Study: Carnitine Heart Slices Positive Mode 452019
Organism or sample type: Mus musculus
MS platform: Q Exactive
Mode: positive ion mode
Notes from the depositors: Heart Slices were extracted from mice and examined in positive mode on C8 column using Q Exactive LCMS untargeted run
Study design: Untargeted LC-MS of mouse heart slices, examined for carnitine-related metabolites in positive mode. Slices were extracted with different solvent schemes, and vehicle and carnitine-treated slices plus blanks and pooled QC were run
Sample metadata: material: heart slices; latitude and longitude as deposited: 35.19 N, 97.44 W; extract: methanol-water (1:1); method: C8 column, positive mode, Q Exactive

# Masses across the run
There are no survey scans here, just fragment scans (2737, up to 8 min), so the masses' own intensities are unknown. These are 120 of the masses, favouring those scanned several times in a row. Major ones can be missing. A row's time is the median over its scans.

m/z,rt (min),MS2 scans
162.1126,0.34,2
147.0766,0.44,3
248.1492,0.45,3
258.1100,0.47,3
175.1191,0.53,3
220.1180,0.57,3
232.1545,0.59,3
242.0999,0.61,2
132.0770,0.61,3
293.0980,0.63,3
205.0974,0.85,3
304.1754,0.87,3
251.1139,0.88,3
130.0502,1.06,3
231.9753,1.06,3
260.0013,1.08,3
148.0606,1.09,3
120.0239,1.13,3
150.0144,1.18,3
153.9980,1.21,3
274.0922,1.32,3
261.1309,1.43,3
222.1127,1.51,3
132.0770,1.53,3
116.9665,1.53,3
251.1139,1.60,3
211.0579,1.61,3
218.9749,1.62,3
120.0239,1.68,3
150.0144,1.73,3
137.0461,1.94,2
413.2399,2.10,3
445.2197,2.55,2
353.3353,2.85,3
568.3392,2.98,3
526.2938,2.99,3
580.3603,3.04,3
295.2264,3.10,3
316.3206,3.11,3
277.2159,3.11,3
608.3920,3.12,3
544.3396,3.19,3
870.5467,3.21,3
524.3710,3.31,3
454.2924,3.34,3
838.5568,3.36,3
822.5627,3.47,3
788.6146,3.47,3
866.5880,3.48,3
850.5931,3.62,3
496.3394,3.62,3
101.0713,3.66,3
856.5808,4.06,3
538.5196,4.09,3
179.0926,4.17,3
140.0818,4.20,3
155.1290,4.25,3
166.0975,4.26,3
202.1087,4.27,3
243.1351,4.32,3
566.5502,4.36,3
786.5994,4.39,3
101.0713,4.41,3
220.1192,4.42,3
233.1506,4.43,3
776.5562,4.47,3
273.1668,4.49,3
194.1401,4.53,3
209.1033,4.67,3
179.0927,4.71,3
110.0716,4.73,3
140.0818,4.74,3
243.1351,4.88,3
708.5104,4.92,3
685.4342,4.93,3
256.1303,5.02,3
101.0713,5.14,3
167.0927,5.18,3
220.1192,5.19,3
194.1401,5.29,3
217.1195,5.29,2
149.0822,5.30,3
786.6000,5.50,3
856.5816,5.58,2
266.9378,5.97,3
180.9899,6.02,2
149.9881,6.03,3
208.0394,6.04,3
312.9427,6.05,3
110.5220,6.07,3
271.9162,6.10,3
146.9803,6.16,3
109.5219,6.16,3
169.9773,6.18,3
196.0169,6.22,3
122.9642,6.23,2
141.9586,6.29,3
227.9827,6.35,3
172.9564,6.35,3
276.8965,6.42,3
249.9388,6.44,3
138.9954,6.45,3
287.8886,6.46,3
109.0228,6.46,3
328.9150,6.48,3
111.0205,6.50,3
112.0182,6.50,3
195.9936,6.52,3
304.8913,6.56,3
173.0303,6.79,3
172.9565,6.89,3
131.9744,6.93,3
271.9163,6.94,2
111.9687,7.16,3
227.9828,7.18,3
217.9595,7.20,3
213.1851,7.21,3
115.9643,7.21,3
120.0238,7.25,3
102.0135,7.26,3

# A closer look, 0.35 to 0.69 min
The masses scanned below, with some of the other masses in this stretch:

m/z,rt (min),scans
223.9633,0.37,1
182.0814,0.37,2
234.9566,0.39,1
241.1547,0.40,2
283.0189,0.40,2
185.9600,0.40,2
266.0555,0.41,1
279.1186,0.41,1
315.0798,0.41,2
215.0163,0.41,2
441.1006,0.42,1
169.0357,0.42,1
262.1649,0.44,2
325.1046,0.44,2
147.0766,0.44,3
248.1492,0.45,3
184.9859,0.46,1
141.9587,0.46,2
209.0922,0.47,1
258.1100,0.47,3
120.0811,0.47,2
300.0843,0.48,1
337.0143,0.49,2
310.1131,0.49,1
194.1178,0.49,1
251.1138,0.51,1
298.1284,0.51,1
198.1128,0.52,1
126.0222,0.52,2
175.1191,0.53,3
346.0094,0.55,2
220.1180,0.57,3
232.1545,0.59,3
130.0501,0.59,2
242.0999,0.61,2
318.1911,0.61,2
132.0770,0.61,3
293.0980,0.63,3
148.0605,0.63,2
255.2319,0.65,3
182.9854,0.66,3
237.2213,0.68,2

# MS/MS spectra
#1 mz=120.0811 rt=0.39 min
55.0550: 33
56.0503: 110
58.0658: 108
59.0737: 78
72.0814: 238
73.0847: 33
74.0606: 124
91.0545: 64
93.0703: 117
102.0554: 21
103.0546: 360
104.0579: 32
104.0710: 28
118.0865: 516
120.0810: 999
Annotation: Peaks explained: 103.0546 C8H7+, 93.0703 C7H9+. The ion is C8H10N+.

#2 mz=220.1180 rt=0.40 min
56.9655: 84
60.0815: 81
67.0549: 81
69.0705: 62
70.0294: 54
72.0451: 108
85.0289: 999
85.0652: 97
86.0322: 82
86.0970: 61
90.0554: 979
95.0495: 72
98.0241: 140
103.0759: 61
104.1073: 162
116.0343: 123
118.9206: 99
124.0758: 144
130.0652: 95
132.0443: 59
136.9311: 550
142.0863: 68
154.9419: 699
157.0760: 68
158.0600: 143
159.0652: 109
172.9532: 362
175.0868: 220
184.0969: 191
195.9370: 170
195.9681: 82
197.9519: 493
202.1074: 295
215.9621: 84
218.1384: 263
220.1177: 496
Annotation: Fragments: 90.0554 C3H8NO2+, 85.0289 C4H5O2+. Likely pantothenic acid, CC(C)(CO)C(O)C(=O)NCCC(=O)O (C9H17NO5, [M+H]+).
Chance of each structure for C9H17NO5 [M+H]+: pantothenic acid, CC(C)(CO)C(O)C(=O)NCCC(=O)O 0.84; something else 0.16

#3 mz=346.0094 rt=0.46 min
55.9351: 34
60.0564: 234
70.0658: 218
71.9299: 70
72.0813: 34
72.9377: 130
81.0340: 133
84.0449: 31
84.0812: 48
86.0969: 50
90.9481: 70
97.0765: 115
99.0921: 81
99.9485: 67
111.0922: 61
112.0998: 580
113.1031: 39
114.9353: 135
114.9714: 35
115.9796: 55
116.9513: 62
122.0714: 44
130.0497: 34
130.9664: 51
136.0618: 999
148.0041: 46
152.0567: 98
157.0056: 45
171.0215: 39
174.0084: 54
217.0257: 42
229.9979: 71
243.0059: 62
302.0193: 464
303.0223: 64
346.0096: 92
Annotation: Fragments with one fitting formula: 111.0922 C6H11N2+, 99.0921 C5H11N2+, 97.0765 C5H9N2+, 81.0340 C5H5O+, 70.0658 C4H8N+. Commonly read as 70.0658 (proline immonium), though other structures fit.

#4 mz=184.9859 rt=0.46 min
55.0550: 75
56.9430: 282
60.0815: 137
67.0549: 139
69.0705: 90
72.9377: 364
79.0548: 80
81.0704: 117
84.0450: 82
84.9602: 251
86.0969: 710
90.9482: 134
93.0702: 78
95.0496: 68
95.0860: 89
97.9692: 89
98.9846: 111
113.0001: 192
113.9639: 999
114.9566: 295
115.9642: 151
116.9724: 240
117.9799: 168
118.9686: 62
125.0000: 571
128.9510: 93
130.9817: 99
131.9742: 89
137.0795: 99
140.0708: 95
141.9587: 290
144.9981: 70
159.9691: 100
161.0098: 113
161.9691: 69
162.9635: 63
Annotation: Reads as inorganic or metal-containing ion. This scan alone may not settle the call.

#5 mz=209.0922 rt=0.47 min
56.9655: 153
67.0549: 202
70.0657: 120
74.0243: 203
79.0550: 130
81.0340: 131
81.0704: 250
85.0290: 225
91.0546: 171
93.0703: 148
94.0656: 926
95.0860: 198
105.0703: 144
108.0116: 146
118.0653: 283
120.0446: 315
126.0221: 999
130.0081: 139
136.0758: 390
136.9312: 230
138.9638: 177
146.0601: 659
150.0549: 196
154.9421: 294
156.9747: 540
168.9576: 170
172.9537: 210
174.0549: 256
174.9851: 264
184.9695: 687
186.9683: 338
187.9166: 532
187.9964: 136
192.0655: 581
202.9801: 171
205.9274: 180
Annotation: Assigned product ions: 192.0655 C10H10NO3+, 146.0601 C9H8NO+, 136.0758 C8H10NO+, 94.0656 C6H8N+. Likely Kynurenine, Nc1ccccc1C(=O)CC(N)C(=O)O (C10H12N2O3, [M+H]+). Class: Organooxygen compounds.
Chance of each structure for C10H12N2O3 [M+H]+: Kynurenine, Nc1ccccc1C(=O)CC(N)C(=O)O 0.84; something else 0.16

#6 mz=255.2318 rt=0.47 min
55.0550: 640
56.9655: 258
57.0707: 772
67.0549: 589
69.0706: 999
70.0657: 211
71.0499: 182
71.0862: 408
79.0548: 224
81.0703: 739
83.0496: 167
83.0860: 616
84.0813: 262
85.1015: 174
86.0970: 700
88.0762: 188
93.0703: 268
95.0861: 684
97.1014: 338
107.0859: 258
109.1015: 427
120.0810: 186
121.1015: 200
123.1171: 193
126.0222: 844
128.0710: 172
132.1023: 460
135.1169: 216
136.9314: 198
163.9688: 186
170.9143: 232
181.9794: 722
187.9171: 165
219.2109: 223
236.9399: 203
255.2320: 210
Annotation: Losses from the precursor: 2 H2O to 219.2109. Fragments with one fitting formula: 95.0861 C7H11+, 81.0703 C6H9+, 69.0706 C5H9+, 57.0707 C4H9+, 55.0550 C4H7+.

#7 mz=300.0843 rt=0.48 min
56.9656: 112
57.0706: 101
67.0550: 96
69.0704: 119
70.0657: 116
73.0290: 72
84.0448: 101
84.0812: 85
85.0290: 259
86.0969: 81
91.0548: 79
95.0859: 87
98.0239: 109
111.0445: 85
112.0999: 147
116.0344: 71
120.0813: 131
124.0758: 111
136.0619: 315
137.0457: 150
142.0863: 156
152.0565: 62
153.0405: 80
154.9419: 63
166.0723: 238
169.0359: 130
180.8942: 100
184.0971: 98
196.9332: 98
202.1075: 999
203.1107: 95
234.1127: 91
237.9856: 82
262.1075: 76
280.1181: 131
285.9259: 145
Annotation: Fragments: 202.1075 C9H16NO4+, 166.0723 C5H12NO5+, 85.0290 C4H5O2+. Ion formula probably C9H19NO8P+.
Chance of each structure for C9H18NO8P [M+H]+: Phosphopantothenic acid, CC(C)(COP(=O)(O)O)C(O)C(=O)NCCC(=O)O 0.44; something else 0.56

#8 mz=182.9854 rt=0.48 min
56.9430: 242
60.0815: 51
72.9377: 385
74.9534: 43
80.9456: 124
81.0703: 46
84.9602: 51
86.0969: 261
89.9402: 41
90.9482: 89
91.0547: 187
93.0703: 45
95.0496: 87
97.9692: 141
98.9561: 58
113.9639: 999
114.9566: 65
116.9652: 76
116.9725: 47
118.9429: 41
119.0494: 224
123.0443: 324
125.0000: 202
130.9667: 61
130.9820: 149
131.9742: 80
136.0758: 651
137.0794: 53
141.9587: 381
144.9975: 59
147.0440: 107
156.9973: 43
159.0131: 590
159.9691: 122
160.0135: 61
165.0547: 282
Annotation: Reads as inorganic or metal-containing ion.

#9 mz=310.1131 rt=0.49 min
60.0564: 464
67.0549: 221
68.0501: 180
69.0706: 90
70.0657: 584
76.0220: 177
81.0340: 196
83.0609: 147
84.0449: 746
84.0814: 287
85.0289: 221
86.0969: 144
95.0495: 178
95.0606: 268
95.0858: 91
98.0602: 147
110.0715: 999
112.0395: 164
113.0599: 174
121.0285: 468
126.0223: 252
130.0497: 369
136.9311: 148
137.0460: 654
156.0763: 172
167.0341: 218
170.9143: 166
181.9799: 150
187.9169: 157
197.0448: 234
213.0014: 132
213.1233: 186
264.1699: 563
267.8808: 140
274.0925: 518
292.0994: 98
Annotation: Fragment formulas: 274.0925 C11H16NO7+, 130.0497 C5H8NO3+, 121.0285 C7H5O2+, 84.0814 C5H10N+, 84.0449 C4H6NO+, 70.0657 C4H8N+. The ion is C11H20NO9+. Class: Organooxygen compounds.

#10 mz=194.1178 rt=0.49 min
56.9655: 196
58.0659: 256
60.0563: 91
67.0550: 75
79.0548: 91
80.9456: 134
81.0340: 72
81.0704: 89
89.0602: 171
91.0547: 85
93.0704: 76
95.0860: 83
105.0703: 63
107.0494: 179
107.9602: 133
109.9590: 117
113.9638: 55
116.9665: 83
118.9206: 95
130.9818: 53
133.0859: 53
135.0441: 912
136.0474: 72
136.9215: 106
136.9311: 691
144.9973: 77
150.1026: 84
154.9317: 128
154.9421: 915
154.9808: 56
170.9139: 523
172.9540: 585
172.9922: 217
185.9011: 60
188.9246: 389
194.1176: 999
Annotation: Assigned product ions: 135.0441 C8H7O2+, 107.0494 C7H7O+, 79.0548 C6H7+, 58.0659 C3H8N+. C11H16NO2+; most likely C11H15NO2 as [M+H]+. No structure assigned. Some main peaks are unassigned, so the spectrum may be mixed.

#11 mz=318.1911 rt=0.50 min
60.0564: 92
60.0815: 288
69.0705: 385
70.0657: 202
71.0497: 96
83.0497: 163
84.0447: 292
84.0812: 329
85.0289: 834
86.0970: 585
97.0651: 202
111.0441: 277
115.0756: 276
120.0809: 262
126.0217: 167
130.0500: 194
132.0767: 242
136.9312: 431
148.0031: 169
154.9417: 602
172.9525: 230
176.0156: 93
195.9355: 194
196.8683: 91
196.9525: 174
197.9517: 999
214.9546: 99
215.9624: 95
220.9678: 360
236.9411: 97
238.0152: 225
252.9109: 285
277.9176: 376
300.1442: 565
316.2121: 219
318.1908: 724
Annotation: Assigned product ions: 86.0970 C5H12N+, 85.0289 C4H5O2+. acylcarnitine; CAR 8:1;O2; C15H27NO6; [M+H]+.

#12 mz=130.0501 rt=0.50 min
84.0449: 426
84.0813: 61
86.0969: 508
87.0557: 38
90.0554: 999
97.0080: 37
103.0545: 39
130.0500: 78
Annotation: The ion is C5H8NO3+. Class: Carboxylic acids and derivatives.

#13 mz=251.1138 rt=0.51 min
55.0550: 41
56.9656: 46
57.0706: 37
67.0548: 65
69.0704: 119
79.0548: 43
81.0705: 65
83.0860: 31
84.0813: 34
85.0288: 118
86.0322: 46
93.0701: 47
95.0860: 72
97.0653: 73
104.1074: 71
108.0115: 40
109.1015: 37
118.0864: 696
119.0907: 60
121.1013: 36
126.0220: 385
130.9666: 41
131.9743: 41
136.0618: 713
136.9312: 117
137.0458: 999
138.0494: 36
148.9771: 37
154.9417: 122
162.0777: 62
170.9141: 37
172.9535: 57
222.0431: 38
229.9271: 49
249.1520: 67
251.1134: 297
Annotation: Assigned product ions: 137.0458 C5H5N4O+, 118.0864 C5H12NO2+, 69.0704 C5H9+. Ion formula probably C11H15N4O3+.
Chance of each structure for C11H14N4O3 [M+H]+: Aristeromycin M, CC1CC(n2cnc3c(=O)[nH]cnc32)C(O)C1O 0.10; O=c1[nH]cnc2c1ncn2C1CC(CO)C1CO 0.03; something else 0.87

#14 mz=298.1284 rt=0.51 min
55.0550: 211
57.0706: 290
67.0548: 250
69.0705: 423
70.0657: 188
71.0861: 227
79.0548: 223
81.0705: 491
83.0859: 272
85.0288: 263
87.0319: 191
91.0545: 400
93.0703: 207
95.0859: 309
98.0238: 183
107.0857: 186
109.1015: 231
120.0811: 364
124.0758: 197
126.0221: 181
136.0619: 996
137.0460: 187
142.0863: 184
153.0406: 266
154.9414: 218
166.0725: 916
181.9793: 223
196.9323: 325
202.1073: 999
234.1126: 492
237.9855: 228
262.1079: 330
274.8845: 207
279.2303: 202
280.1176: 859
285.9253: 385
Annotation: C14H20NO6+; most likely C14H19NO6 as [M+H]+. No structure assigned. This scan alone may not settle the call.
Chance of each structure for C14H19NO6 [M+H]+: O=C(O)C(Cc1ccccc1)NCC(=O)C(O)C(O)CO 0.16; O=C(O)C(Cc1ccccc1)NCC1(O)OCC(O)C1O 0.12; something else 0.72

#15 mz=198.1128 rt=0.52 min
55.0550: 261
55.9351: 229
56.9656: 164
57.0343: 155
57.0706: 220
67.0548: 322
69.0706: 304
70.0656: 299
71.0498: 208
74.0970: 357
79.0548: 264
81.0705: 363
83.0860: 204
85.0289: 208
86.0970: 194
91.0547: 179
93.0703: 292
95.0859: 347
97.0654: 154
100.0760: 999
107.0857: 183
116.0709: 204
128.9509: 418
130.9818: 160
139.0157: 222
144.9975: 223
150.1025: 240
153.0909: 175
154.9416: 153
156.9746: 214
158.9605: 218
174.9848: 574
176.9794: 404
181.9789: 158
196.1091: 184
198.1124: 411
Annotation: Ion formula probably C10H16NO3+. This scan alone may not settle the call.

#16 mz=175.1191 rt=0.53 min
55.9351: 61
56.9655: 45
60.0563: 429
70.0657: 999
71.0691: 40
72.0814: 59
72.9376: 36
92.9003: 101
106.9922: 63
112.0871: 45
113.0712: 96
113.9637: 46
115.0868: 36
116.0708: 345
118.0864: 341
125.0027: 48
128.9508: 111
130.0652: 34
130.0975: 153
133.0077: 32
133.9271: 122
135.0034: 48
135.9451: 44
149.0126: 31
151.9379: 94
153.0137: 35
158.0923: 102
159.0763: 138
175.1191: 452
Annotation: Level 3: C6H14N4O2 | [M+H]+ | Arginine or isomer | N=C(N)NCCCC(N)C(=O)O. (Carboxylic acids and derivatives)

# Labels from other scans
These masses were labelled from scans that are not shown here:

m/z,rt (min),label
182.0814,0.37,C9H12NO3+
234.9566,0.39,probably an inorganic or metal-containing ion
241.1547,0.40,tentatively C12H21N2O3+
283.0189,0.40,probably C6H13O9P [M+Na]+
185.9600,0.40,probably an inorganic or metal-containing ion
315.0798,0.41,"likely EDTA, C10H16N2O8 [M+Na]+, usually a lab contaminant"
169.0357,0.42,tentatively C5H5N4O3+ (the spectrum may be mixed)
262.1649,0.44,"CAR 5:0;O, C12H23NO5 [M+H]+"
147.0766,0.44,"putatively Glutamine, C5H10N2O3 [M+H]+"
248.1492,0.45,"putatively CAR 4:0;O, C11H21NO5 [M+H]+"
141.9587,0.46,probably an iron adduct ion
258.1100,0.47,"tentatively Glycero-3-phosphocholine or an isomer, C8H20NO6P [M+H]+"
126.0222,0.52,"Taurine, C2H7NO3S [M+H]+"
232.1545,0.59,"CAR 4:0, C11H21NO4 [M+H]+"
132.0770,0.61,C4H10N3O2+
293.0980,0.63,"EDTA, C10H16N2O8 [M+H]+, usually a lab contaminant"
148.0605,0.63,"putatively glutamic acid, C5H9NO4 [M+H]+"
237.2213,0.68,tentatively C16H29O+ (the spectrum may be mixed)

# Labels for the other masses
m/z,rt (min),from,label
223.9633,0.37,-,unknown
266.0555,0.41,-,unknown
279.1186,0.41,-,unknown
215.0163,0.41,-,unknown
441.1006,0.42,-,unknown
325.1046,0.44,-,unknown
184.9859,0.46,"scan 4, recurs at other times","probably an inorganic or metal-containing ion (perhaps background, or a peak's tail)"
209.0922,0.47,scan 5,"likely Kynurenine, C10H12N2O3 [M+H]+"
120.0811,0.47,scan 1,probably C8H10N+
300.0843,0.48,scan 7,tentatively C9H19NO8P+
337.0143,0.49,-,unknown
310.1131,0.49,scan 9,C11H20NO9+
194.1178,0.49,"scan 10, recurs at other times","probably C11H15NO2 [M+H]+ (the spectrum may be mixed) (perhaps background, or a peak's tail)"
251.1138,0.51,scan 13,tentatively C11H15N4O3+
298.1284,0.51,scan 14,probably C14H19NO6 [M+H]+
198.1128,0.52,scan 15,tentatively C10H16NO3+
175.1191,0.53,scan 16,"tentatively Arginine or an isomer, C6H14N4O2 [M+H]+"
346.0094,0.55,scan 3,unknown
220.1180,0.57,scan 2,"likely pantothenic acid, C9H17NO5 [M+H]+"
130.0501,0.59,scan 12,C5H8NO3+
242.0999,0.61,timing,probably [M+Na]+ of the molecule that gives 220.1180 (likely pantothenic acid)
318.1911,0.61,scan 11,"CAR 8:1;O2, C15H27NO6 [M+H]+"
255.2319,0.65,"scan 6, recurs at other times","unknown (perhaps background, or a peak's tail)"
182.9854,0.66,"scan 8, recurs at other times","probably an inorganic or metal-containing ion (perhaps background, or a peak's tail)"

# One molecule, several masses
- At 0.57 min, 2 masses probably come from one molecule, likely pantothenic acid (C9H17NO5): 220.1180 [M+H]+ and 242.0999 [M+Na]+.